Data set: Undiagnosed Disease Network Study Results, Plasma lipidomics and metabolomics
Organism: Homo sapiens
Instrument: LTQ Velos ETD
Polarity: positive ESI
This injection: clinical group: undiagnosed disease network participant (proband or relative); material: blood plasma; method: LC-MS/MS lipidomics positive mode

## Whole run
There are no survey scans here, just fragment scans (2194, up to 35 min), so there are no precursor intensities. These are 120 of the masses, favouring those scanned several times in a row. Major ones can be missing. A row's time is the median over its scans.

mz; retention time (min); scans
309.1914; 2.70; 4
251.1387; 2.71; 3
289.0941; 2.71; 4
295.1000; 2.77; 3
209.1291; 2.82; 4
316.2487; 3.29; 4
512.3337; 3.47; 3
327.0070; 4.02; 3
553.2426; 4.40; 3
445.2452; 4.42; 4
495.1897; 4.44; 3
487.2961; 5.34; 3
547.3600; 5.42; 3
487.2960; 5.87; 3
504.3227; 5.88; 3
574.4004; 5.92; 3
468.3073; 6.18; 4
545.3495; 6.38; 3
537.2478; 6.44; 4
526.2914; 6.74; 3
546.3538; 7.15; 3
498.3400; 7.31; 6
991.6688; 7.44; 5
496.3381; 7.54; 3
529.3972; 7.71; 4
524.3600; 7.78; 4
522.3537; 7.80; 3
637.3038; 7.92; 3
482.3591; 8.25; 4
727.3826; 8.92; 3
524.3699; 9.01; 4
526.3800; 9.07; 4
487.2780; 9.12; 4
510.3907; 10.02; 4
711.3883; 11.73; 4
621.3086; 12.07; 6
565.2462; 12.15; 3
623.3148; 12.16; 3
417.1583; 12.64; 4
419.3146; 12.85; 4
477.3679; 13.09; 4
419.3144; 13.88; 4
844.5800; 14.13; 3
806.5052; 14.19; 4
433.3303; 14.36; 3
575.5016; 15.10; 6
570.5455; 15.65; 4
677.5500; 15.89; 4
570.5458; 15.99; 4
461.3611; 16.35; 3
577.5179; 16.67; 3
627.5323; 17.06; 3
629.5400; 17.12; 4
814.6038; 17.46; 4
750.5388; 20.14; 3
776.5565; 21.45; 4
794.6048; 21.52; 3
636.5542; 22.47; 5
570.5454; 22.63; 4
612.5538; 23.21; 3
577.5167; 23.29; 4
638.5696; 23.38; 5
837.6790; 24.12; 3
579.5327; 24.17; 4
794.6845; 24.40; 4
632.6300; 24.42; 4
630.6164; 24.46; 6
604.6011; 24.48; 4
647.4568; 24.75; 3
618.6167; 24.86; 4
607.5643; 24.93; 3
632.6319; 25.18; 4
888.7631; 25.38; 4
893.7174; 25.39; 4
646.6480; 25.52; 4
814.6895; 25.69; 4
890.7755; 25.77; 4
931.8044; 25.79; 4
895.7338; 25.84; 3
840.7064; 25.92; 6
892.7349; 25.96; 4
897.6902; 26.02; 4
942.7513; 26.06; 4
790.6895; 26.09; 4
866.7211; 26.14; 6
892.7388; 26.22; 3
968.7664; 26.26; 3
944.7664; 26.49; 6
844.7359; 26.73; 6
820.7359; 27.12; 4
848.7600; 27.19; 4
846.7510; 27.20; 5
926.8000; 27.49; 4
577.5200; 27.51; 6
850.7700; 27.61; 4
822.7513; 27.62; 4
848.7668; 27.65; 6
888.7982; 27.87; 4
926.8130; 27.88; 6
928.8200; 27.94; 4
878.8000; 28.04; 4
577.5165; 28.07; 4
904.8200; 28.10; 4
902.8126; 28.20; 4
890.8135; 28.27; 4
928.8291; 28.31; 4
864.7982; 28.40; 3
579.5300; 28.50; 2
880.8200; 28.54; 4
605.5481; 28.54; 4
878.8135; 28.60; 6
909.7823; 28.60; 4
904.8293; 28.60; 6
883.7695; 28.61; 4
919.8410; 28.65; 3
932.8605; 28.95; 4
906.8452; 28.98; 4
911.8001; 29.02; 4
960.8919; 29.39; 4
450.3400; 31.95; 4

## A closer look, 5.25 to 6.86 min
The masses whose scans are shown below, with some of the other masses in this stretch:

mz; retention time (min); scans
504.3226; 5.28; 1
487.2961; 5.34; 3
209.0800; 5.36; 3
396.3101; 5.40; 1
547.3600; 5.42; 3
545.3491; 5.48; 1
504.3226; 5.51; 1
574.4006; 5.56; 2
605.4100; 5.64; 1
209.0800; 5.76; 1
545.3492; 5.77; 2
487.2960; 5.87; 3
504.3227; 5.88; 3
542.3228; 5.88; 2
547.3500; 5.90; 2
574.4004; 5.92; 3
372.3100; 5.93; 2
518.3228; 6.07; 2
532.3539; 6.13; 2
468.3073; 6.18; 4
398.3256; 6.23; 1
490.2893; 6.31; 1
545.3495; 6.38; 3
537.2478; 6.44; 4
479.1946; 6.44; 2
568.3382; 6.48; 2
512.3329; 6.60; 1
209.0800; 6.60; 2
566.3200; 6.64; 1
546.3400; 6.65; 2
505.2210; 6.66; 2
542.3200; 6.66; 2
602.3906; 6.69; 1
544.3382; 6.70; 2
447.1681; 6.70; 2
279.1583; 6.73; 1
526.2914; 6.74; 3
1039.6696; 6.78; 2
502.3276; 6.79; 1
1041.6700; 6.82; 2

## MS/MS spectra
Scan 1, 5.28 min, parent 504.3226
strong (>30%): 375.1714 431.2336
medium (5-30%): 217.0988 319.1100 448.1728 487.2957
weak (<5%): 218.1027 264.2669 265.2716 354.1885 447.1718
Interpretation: Best ion formula, uncertain: C29H47NO4P+.
Ranked candidates for C29H43O4P [M+NH4]+:
- 0.47 CC(C)(C)c1cc2c(c(C(C)(C)C)c1)OP(=O)(O)Oc1c(cc(C(C)(C)C)cc1C(C)(C)C)C2
- 0.53 something else
Assigned peaks:
- 217.0988 = C10H18O3P+
- 319.1100 = C17H20O4P+
- 375.1714 = C21H28O4P+
- 431.2336 = C25H36O4P+ loss of C4H11N
- 487.2957 = C29H44O4P+ loss of NH3

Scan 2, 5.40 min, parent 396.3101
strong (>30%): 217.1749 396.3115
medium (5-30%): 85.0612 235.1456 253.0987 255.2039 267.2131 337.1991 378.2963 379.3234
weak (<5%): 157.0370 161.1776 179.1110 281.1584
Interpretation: Best ion formula, uncertain: C23H42NO4+. A better scan would help confirm this.

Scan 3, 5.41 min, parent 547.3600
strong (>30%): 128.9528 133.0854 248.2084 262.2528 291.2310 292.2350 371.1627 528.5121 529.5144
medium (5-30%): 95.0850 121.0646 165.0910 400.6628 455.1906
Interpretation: By mass alone: 165.0910 C10H13O2+, 121.0646 C8H9O+, 95.0850 C7H11+. Formula: undetermined. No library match.

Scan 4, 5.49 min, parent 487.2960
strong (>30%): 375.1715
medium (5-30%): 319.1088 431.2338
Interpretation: Tentatively CC(C)(C)c1cc2c(c(C(C)(C)C)c1)OP(=O)(O)Oc1c(cc(C(C)(C)C)cc1C(C)(C)C)C2 (C29H43O4P, [M+H]+). Likely class: Organic phosphoric acids and derivatives.
Ranked candidates for C29H43O4P [M+H]+:
- 0.54 CC(C)(C)c1cc2c(c(C(C)(C)C)c1)OP(=O)(O)Oc1c(cc(C(C)(C)C)cc1C(C)(C)C)C2
- 0.04 CC(C)(C)c1ccc2c(C(C)(C)C)c1Cc1c(C(C)(C)C)ccc(c1C(C)(C)C)OP(=O)(O)O2
- 0.04 COP1(=O)Oc2c(cc(C(C)(C)C)cc2C(C)(C)C)-c2cc(C(C)(C)C)cc(C(C)(C)C)c2O1
- 0.04 CC(C)(C)c1cc2c(c(C(C)(C)C)c1)Cc1c(cc(C(C)(C)C)cc1C(C)(C)C)OP(=O)(O)O2
- 0.34 something else
Assigned peaks:
- 319.1088 = C17H20O4P+
- 375.1715 = C21H28O4P+
- 431.2338 = C25H36O4P+ loss of C4H8

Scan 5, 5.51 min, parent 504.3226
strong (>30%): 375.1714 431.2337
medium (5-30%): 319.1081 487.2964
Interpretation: Best ion formula, uncertain: C29H47NO4P+.
Ranked candidates for C29H43O4P [M+NH4]+:
- 0.47 CC(C)(C)c1cc2c(c(C(C)(C)C)c1)OP(=O)(O)Oc1c(cc(C(C)(C)C)cc1C(C)(C)C)C2
- 0.53 something else
Assigned peaks:
- 319.1081 = C17H20O4P+
- 375.1714 = C21H28O4P+
- 431.2337 = C25H36O4P+ loss of C4H11N
- 487.2964 = C29H44O4P+ loss of NH3

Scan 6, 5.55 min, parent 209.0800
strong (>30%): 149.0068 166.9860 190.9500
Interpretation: Best ion formula, uncertain: C11H13O4+. Much of the strong signal is not assigned to this ion.

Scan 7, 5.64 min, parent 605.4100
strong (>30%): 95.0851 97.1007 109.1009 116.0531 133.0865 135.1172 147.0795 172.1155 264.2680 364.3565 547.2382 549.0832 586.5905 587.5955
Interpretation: By mass alone: 135.1172 C10H15+, 109.1009 C8H13+, 97.1007 C7H13+, 95.0851 C7H11+. Formula: undetermined. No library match.

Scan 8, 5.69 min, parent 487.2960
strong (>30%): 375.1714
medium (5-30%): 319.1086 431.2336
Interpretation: Tentatively CC(C)(C)c1cc2c(c(C(C)(C)C)c1)OP(=O)(O)Oc1c(cc(C(C)(C)C)cc1C(C)(C)C)C2 (C29H43O4P, [M+H]+). Likely class: Organic phosphoric acids and derivatives.
Ranked candidates for C29H43O4P [M+H]+:
- 0.54 CC(C)(C)c1cc2c(c(C(C)(C)C)c1)OP(=O)(O)Oc1c(cc(C(C)(C)C)cc1C(C)(C)C)C2
- 0.04 CC(C)(C)c1ccc2c(C(C)(C)C)c1Cc1c(C(C)(C)C)ccc(c1C(C)(C)C)OP(=O)(O)O2
- 0.04 COP1(=O)Oc2c(cc(C(C)(C)C)cc2C(C)(C)C)-c2cc(C(C)(C)C)cc(C(C)(C)C)c2O1
- 0.04 CC(C)(C)c1cc2c(c(C(C)(C)C)c1)Cc1c(cc(C(C)(C)C)cc1C(C)(C)C)OP(=O)(O)O2
- 0.34 something else
Assigned peaks:
- 319.1086 = C17H20O4P+
- 375.1714 = C21H28O4P+
- 431.2336 = C25H36O4P+ loss of C4H8

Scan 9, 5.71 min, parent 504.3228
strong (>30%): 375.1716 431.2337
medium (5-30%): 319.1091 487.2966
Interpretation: Appears at about the same time as scan 8, and together they fit one molecule, C29H43O4P, as [M+H]+ there and [M+NH4]+ here. So this ion is probably C29H47NO4P+.
Ranked candidates for C29H43O4P [M+NH4]+:
- 0.47 CC(C)(C)c1cc2c(c(C(C)(C)C)c1)OP(=O)(O)Oc1c(cc(C(C)(C)C)cc1C(C)(C)C)C2
- 0.53 something else
Assigned peaks:
- 319.1091 = C17H20O4P+
- 375.1716 = C21H28O4P+
- 431.2337 = C25H36O4P+ loss of C4H11N
- 487.2966 = C29H44O4P+ loss of NH3

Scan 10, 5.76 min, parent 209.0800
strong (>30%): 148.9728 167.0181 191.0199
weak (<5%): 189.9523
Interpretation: Ion formula C11H13O4+; adduct and structure open. A better scan would help confirm this. Much of the strong signal is not assigned to this ion.

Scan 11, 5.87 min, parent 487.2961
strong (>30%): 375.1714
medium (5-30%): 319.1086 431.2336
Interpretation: Tentatively CC(C)(C)c1cc2c(c(C(C)(C)C)c1)OP(=O)(O)Oc1c(cc(C(C)(C)C)cc1C(C)(C)C)C2 (C29H43O4P, [M+H]+). Likely class: Organic phosphoric acids and derivatives.
Ranked candidates for C29H43O4P [M+H]+:
- 0.54 CC(C)(C)c1cc2c(c(C(C)(C)C)c1)OP(=O)(O)Oc1c(cc(C(C)(C)C)cc1C(C)(C)C)C2
- 0.04 CC(C)(C)c1ccc2c(C(C)(C)C)c1Cc1c(C(C)(C)C)ccc(c1C(C)(C)C)OP(=O)(O)O2
- 0.04 COP1(=O)Oc2c(cc(C(C)(C)C)cc2C(C)(C)C)-c2cc(C(C)(C)C)cc(C(C)(C)C)c2O1
- 0.04 CC(C)(C)c1cc2c(c(C(C)(C)C)c1)Cc1c(cc(C(C)(C)C)cc1C(C)(C)C)OP(=O)(O)O2
- 0.34 something else
Assigned peaks:
- 319.1086 = C17H20O4P+
- 375.1714 = C21H28O4P+
- 431.2336 = C25H36O4P+ loss of C4H8

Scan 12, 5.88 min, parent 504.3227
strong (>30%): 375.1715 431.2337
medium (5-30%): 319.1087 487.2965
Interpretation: Appears at about the same time as scan 8, and the two masses fit one molecule, C29H43O4P, as [M+H]+ there and [M+NH4]+ here. The ion is then C29H47NO4P+.
Ranked candidates for C29H43O4P [M+NH4]+:
- 0.47 CC(C)(C)c1cc2c(c(C(C)(C)C)c1)OP(=O)(O)Oc1c(cc(C(C)(C)C)cc1C(C)(C)C)C2
- 0.53 something else
Assigned peaks:
- 319.1087 = C17H20O4P+
- 375.1715 = C21H28O4P+
- 431.2337 = C25H36O4P+ loss of C4H11N
- 487.2965 = C29H44O4P+ loss of NH3

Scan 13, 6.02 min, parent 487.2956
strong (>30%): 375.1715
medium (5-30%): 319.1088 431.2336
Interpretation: Tentatively CC(C)(C)c1cc2c(c(C(C)(C)C)c1)OP(=O)(O)Oc1c(cc(C(C)(C)C)cc1C(C)(C)C)C2 (C29H43O4P, [M+H]+).
Ranked candidates for C29H43O4P [M+H]+:
- 0.54 CC(C)(C)c1cc2c(c(C(C)(C)C)c1)OP(=O)(O)Oc1c(cc(C(C)(C)C)cc1C(C)(C)C)C2
- 0.04 CC(C)(C)c1ccc2c(C(C)(C)C)c1Cc1c(C(C)(C)C)ccc(c1C(C)(C)C)OP(=O)(O)O2
- 0.04 COP1(=O)Oc2c(cc(C(C)(C)C)cc2C(C)(C)C)-c2cc(C(C)(C)C)cc(C(C)(C)C)c2O1
- 0.04 CC(C)(C)c1cc2c(c(C(C)(C)C)c1)Cc1c(cc(C(C)(C)C)cc1C(C)(C)C)OP(=O)(O)O2
- 0.34 something else
Assigned peaks:
- 319.1088 = C17H20O4P+
- 375.1715 = C21H28O4P+
- 431.2336 = C25H36O4P+ loss of C4H8

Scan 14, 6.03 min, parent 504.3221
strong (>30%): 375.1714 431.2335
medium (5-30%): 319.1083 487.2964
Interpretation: This mass peaks at the same time as that of scan 8, and together they fit one molecule, C29H43O4P, as [M+H]+ there and [M+NH4]+ here. So this ion is probably C29H47NO4P+.
Ranked candidates for C29H43O4P [M+NH4]+:
- 0.47 CC(C)(C)c1cc2c(c(C(C)(C)C)c1)OP(=O)(O)Oc1c(cc(C(C)(C)C)cc1C(C)(C)C)C2
- 0.53 something else
Assigned peaks:
- 319.1083 = C17H20O4P+
- 375.1714 = C21H28O4P+
- 431.2335 = C25H36O4P+ loss of C4H11N
- 487.2964 = C29H44O4P+ loss of NH3

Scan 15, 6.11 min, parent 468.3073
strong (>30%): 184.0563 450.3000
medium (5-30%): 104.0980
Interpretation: Best ion formula, uncertain: C22H47NO7P+.

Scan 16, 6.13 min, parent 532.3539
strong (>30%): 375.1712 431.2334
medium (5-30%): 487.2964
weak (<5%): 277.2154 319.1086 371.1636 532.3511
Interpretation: Mass differences fit C2H7N to 487.2964. Ranked ion formulas (unconfirmed): C31H51NO4P+, score 0.10. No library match.

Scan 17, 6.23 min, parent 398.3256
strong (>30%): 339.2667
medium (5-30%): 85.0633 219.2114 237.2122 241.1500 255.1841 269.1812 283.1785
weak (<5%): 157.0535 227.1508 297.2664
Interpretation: Best ion formula, uncertain: C23H44NO4+. A better scan would help confirm this.

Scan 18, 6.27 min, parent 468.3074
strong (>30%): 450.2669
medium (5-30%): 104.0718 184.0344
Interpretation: Ion formula C22H47NO7P+; adduct and structure open. A better scan would help confirm this. Much of the strong signal is not assigned to this ion.

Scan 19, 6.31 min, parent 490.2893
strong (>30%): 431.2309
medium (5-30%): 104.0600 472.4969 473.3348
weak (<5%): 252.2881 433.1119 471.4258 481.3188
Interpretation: Best ion formula, uncertain: C22H46NNaO7P+. A better scan would help confirm this. Much of the strong signal is not assigned to this ion.

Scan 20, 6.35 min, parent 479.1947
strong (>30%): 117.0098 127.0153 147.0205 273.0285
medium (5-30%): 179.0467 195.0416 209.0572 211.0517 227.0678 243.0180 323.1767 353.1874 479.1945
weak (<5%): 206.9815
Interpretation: C21H37O8P2+; most likely C21H36O8P2 as [M+H]+. No structure assigned.
Ranked candidates for C21H36O8P2 [M+H]+:
- 0.13 COP(=O)(OC)OCC1(CO)COP(Oc2ccc(C(C)(C)C)cc2C(C)(C)C)OC1 (in silico)
- 0.87 something else
Assigned peaks:
- 127.0153 = C2H8O4P+
- 147.0205 = C5H8O3P+
- 179.0467 = C6H12O4P+
- 195.0416 = C6H12O5P+
- 206.9815 = C2H9O7P2+
- 209.0572 = C7H14O5P+
- 211.0517 = C10H12O3P+
- 243.0180 = C6H13O6P2+
- 273.0285 = C7H15O7P2+
- 323.1767 = C18H28O3P+
- 353.1874 = C19H30O4P+
- 479.1945 = C21H37O8P2+ precursor

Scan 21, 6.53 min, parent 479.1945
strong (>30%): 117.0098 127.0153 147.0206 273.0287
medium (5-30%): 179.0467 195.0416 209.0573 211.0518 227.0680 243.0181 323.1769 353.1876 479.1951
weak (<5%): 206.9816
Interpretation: C21H37O8P2+; most likely C21H36O8P2 as [M+H]+. No structure assigned.
Ranked candidates for C21H36O8P2 [M+H]+:
- 0.13 COP(=O)(OC)OCC1(CO)COP(Oc2ccc(C(C)(C)C)cc2C(C)(C)C)OC1 (in silico)
- 0.87 something else
Assigned peaks:
- 127.0153 = C2H8O4P+
- 147.0206 = C5H8O3P+
- 179.0467 = C6H12O4P+
- 195.0416 = C6H12O5P+
- 206.9816 = C2H9O7P2+
- 209.0573 = C7H14O5P+
- 211.0518 = C10H12O3P+
- 243.0181 = C6H13O6P2+
- 273.0287 = C7H15O7P2+
- 323.1769 = C18H28O3P+
- 353.1876 = C19H30O4P+
- 479.1951 = C21H37O8P2+ precursor

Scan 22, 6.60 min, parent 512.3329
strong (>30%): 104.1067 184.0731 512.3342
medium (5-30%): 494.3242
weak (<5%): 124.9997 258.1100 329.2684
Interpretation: A weak lead: LPC 16:0;O, C24H50NO8P, [M+H]+.
Assigned peaks:
- 104.1067 = C5H14NO+
- 184.0731 = C5H15NO4P+
- 258.1100 = C8H21NO6P+
- 494.3242 = C24H49NO7P+ loss of H2O
- 512.3342 = C24H51NO8P+ precursor

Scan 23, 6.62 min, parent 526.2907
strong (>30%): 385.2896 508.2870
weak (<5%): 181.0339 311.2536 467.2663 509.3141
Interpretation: Best ion formula, uncertain: C30H36N7O2+. A better scan would help confirm this.

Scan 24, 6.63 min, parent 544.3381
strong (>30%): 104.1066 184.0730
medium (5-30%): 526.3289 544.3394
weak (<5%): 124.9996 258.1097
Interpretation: lysophosphatidylcholine; LPC 20:4; C28H50NO7P; [M+H]+.
Assigned peaks:
- 104.1066 = C5H14NO+
- 184.0730 = C5H15NO4P+
- 526.3289 = C28H49NO6P+ loss of H2O
- 544.3394 = C28H51NO7P+ precursor

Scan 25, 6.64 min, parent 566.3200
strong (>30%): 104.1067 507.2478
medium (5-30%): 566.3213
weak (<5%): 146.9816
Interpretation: Appears at about the same time as scan 24, and the two masses fit one molecule, C28H50NO7P, as [M+H]+ there and [M+Na]+ here. Probably LPC 20:4, C28H50NO7P, as [M+Na]+.
Assigned peaks:
- 104.1067 = C5H14NO+
- 146.9816 = C2H5NaO4P+
- 507.2478 = C25H41NaO7P+ loss of C3H9N
- 566.3213 = C28H50NNaO7P+ precursor

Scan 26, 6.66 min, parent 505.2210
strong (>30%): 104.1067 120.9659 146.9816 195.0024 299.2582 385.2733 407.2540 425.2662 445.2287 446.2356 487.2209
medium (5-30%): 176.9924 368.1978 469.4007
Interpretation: Mass differences fit SO3 to 425.2662. By mass alone: 104.1067 C5H14NO+. Often a marker: 104.1067 (choline); isomers are possible. Formula: undetermined. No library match.

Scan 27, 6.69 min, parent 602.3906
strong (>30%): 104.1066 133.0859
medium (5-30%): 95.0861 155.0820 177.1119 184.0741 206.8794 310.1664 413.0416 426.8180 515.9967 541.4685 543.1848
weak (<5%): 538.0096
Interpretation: By mass alone: 133.0859 C6H13O3+, 104.1066 C5H14NO+. Often a marker: 133.0859 (polyethylene glycol unit), 104.1066 (choline); isomers are possible. Formula: undetermined. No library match.

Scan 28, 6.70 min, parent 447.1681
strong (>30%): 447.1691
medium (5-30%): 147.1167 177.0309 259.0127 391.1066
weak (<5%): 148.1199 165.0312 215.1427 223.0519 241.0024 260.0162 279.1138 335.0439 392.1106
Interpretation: Mass differences fit C4H8 to 391.1066. By mass alone: 147.1167 C11H15+. Formula: undetermined. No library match.

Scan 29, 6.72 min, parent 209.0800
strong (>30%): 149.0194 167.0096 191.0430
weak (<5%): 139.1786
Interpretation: Reads as calcium adduct ion (CaC5H17N2O4+). A better scan would help confirm this.

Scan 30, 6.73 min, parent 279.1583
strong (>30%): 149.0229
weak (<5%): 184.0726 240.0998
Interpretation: [M+H]+ of C16H22O4; a weak lead is Dibutyl phthalate, CCCCOC(=O)c1ccccc1C(=O)OCCCC or something close to it.
Assigned peaks:
- 149.0229 = C8H5O3+

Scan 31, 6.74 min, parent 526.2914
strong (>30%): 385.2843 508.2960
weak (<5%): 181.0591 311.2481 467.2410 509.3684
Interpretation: Best ion formula, uncertain: C30H36N7O2+. A better scan would help confirm this. Much of the strong signal is not assigned to this ion.

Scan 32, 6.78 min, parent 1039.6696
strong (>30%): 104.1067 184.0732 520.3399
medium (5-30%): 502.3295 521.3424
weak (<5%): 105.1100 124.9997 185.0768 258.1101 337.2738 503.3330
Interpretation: Best ion formula, uncertain: C52H101N2O14P2+.
Assigned peaks:
- 104.1067 = C5H14NO+
- 184.0732 = C5H15NO4P+

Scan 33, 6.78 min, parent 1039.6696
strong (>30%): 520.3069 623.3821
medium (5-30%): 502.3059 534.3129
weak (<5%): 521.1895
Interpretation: Best ion formula, uncertain: C52H101N2O14P2+. A better scan would help confirm this. Much of the strong signal is not assigned to this ion.

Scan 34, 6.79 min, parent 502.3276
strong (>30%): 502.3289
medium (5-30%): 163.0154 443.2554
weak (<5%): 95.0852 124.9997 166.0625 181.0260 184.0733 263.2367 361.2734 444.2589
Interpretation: Best ion formula, uncertain: C26H49NO6P+.
Assigned peaks:
- 124.9997 = C2H6O4P+
- 163.0154 = C5H8O4P+
- 166.0625 = C5H13NO3P+
- 181.0260 = C5H10O5P+
- 184.0733 = C5H15NO4P+
- 361.2734 = C23H37O3+
- 443.2554 = C23H40O6P+ loss of C3H9N
- 502.3289 = C26H49NO6P+ precursor

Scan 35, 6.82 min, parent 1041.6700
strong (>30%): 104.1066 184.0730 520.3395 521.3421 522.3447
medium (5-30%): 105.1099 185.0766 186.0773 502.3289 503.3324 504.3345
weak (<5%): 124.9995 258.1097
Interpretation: Best ion formula, uncertain: C52H101N2O14P2+. What was isolated is the M+2 isotope of that ion.

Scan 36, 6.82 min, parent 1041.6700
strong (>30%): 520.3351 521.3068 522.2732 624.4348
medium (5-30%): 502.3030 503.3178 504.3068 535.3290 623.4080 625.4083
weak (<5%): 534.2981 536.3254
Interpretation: Best ion formula, uncertain: C52H101N2O14P2+. What was isolated is the M+2 isotope of that ion.

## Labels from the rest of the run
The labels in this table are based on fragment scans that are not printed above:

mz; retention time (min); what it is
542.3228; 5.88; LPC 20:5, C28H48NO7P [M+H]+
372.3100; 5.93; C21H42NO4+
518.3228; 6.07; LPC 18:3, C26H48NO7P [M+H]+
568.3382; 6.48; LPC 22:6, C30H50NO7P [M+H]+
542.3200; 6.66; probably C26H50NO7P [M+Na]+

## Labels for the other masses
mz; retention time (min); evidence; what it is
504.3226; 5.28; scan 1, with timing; probably [M+NH4]+ of the molecule that gives 487.2961 (C29H43O4P), usually a lab contaminant
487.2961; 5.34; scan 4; tentatively CC(C)(C)c1cc2c(c(C(C)(C)C)c1)OP(=O)(O)Oc1c(cc(C(C)(C)C)cc1C(C)(C)C)C2, C29H43O4P [M+H]+, usually a lab contaminant
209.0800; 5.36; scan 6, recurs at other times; tentatively C11H13O4+ (the spectrum may be mixed) (perhaps background, or a peak's tail)
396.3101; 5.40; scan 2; tentatively C23H42NO4+
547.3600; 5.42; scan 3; unlabelled
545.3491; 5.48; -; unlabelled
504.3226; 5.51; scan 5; tentatively C29H47NO4P+
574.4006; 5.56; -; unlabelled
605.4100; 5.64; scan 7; unlabelled
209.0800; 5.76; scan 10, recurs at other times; probably C11H13O4+ (the spectrum may be mixed) (perhaps background, or a peak's tail)
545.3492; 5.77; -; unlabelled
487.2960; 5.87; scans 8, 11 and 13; tentatively CC(C)(C)c1cc2c(c(C(C)(C)C)c1)OP(=O)(O)Oc1c(cc(C(C)(C)C)cc1C(C)(C)C)C2, C29H43O4P [M+H]+, usually a lab contaminant
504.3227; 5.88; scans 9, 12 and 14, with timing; probably [M+NH4]+ of the molecule that gives 487.2960 (C29H43O4P), usually a lab contaminant
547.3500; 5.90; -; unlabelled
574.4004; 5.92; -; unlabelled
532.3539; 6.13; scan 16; unlabelled
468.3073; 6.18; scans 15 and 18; tentatively C22H47NO7P+
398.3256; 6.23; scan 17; tentatively C23H44NO4+
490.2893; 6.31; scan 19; tentatively C22H46NNaO7P+ (the spectrum may be mixed)
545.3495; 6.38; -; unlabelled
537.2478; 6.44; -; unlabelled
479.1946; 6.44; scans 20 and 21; probably C21H36O8P2 [M+H]+
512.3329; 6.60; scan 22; tentatively LPC 16:0;O, C24H50NO8P [M+H]+
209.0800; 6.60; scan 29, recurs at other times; probably a calcium adduct ion (perhaps background, or a peak's tail)
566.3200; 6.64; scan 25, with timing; probably [M+Na]+ of the molecule that gives 544.3382 (LPC 20:4)
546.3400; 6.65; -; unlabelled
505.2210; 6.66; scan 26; unlabelled
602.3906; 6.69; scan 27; unlabelled
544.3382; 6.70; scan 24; LPC 20:4, C28H50NO7P [M+H]+
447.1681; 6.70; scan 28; unlabelled
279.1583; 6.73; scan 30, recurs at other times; tentatively Dibutyl phthalate or an isomer, C16H22O4 [M+H]+, usually a lab contaminant (perhaps background, or a peak's tail)
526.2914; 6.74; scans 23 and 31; tentatively C30H36N7O2+
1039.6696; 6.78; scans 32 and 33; tentatively C52H101N2O14P2+
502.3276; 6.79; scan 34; tentatively C26H49NO6P+
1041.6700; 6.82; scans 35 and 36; perhaps an isotope peak of C52H101N2O14P2+

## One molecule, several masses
- At 5.34 min, 2 masses probably come from one molecule, tentatively CC(C)(C)c1cc2c(c(C(C)(C)C)c1)OP(=O)(O)Oc1c(cc(C(C)(C)C)cc1C(C)(C)C)C2 (C29H43O4P), usually a lab contaminant: 487.2961 [M+H]+ and 504.3226 [M+NH4]+.
- At 5.87 min, 2 masses probably come from one molecule, tentatively CC(C)(C)c1cc2c(c(C(C)(C)C)c1)OP(=O)(O)Oc1c(cc(C(C)(C)C)cc1C(C)(C)C)C2 (C29H43O4P), usually a lab contaminant: 487.2960 [M+H]+ and 504.3227 [M+NH4]+.
- At 6.70 min, 2 masses probably come from one molecule, LPC 20:4 (C28H50NO7P): 544.3382 [M+H]+ and 566.3200 [M+Na]+.